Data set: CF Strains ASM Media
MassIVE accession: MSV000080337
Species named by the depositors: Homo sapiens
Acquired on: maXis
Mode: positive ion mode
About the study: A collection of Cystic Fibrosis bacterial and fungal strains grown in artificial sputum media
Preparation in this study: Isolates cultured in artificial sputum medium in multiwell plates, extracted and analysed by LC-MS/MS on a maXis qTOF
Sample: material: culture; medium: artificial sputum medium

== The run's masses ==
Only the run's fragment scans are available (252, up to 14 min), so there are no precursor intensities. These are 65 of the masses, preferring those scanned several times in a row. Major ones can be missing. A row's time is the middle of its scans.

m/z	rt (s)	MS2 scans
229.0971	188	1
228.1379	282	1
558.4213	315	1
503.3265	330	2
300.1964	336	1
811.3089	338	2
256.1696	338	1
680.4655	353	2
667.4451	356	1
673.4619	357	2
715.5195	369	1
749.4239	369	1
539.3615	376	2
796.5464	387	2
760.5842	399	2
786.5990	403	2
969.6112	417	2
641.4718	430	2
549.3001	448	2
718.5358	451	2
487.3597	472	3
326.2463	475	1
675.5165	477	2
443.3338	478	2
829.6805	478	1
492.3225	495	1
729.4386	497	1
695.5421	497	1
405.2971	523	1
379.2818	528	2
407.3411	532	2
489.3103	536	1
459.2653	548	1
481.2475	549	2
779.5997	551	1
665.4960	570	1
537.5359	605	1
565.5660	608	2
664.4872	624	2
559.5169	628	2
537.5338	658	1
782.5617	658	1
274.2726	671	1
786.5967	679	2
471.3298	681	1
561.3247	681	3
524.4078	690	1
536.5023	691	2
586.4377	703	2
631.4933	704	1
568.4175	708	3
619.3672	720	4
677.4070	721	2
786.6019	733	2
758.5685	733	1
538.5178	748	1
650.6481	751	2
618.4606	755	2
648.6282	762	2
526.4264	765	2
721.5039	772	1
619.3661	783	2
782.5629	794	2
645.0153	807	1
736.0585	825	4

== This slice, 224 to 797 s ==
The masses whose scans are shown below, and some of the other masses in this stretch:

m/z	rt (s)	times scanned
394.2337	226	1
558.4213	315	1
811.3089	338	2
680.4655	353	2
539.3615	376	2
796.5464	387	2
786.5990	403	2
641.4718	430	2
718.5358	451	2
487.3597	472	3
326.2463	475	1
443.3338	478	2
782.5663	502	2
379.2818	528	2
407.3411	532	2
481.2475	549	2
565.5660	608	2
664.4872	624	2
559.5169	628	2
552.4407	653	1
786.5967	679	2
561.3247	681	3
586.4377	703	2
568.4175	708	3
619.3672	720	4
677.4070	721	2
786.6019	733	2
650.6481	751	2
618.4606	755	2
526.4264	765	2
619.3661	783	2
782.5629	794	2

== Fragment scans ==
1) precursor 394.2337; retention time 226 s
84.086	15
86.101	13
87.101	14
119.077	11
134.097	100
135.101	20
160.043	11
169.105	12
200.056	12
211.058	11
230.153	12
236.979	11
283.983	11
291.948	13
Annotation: Fragments with one fitting formula: 134.097 C9H12N+. No formula scored well. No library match.

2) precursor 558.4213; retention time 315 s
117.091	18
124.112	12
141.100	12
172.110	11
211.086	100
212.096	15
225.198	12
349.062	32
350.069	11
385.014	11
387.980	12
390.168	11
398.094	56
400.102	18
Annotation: Fragments with one fitting formula: 124.112 C8H14N+. No formula scored well. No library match.

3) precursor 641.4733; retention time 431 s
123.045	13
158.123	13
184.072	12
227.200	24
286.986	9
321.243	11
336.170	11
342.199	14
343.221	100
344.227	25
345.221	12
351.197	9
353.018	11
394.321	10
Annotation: Tentative formulas, best first: C35H65N2O8+, score 0.18. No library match.

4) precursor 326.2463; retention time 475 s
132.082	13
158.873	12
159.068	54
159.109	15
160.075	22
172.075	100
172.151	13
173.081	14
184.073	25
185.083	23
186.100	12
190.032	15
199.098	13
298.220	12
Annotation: Likely formula C22H31NO ([M+H]+, ion C22H32NO+).
Peak assignments: 132.082 C9H10N+ | 160.075 C10H10NO+ | 172.075 C11H10NO+
Ranked candidates for C22H31NO [M+H]+: 2-[(E)-tridec-4-enyl]-1H-quinolin-4-one, CCCCCCCCC=CCCCc1cc(=O)c2ccccc2[nH]1 10% | not listed 90%

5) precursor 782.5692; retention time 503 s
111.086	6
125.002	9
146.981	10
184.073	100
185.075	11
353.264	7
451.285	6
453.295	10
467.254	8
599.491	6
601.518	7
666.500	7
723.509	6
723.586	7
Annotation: Likely formula C44H80NO8P ([M+H]+, ion C44H81NO8P+). Class: Glycerophospholipids.
Peak assignments: 184.073 C5H15NO4P+ | 453.295 C22H46O7P+ | 467.254 C25H40O6P+ | 601.518 C39H69O4+ | 666.500 C42H69NO3P+

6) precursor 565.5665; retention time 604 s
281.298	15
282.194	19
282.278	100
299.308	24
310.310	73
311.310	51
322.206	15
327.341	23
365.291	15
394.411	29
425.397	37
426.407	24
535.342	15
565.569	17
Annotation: Tentative composition C36H73N2O2+. Much of the strong signal is not assigned to this ion.

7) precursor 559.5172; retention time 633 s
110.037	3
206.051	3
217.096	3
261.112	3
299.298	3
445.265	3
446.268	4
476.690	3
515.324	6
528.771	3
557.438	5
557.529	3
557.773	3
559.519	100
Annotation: The ion is C34H68N2NaO2+. This ion alone may not settle the call.

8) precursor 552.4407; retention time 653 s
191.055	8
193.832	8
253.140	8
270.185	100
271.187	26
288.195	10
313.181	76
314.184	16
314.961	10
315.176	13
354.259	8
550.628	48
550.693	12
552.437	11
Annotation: Tentative composition C36H58NO3+.
Peak assignments: 270.185 C18H24NO+ | 288.195 C18H26NO2+ | 313.181 C20H25O3+ | 552.437 precursor

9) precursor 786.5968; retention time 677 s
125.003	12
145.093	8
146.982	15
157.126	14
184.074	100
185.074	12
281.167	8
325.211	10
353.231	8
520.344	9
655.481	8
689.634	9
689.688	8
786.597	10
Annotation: Tentative composition C44H85NO8P+. Class: Glycerophospholipids.
Peak assignments: 184.074 C5H15NO4P+ | 353.231 C20H33O5+ | 520.344 C26H51NO7P+ | 655.481 C41H68O4P+ | 786.597 precursor

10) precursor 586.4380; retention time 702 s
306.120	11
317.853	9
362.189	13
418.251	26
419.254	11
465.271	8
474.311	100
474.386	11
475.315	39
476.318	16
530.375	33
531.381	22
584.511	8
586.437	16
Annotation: Tentative composition C38H56N3O2+. A better scan would help confirm this.
Peak assignments: 362.189 C22H24N3O2+ | 418.251 C26H32N3O2+ | 474.311 C30H40N3O2+ | 474.386 C32H48N3+ | 530.375 C34H48N3O2+ (loss of C4H8) | 586.437 precursor

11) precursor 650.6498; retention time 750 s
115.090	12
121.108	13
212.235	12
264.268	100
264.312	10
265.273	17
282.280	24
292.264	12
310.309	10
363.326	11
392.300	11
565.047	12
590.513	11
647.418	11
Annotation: The ion is C42H84NO3+. A better scan would help confirm this.
Peak assignments: 264.268 C18H34N+ | 282.280 C18H36NO+ | 292.264 C19H34NO+ | 310.309 C20H40NO+

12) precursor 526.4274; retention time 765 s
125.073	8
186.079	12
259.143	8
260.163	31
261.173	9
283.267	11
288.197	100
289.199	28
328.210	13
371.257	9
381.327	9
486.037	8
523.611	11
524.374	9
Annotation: Tentative composition C34H56NO3+.
Peak assignments: 260.163 C16H22NO2+ | 288.197 C18H26NO2+ | 371.257 C24H35O3+

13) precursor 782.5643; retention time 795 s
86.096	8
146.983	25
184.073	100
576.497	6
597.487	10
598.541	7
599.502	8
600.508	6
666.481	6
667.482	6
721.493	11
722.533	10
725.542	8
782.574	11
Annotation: Tentative composition C42H82NNaO8P+. Class: Glycerophospholipids.
Peak assignments: 86.096 C5H12N+ | 146.983 C4H4O4P+ | 666.481 C36H70NNaO6P+ | 782.574 precursor

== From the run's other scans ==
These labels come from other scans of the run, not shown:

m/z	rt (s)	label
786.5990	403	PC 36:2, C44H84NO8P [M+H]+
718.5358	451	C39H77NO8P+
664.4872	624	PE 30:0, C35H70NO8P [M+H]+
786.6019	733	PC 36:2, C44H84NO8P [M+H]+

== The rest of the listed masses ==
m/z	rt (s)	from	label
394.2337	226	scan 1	unknown
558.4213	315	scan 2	unknown
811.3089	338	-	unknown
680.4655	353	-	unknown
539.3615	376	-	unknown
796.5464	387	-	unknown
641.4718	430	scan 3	unknown
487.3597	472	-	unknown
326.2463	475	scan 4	probably C22H31NO [M+H]+
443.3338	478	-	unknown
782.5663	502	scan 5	probably C44H80NO8P [M+H]+
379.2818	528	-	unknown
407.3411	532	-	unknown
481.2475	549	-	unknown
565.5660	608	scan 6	tentatively C36H73N2O2+ (the spectrum may be mixed)
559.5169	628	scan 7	probably C34H68N2NaO2+
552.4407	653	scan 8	tentatively C36H58NO3+
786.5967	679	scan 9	tentatively C44H85NO8P+
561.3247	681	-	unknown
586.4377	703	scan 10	tentatively C38H56N3O2+
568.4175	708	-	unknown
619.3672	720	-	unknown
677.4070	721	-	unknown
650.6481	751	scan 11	probably C42H84NO3+
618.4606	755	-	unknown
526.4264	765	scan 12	tentatively C34H56NO3+
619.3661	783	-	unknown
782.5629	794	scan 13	tentatively C42H82NNaO8P+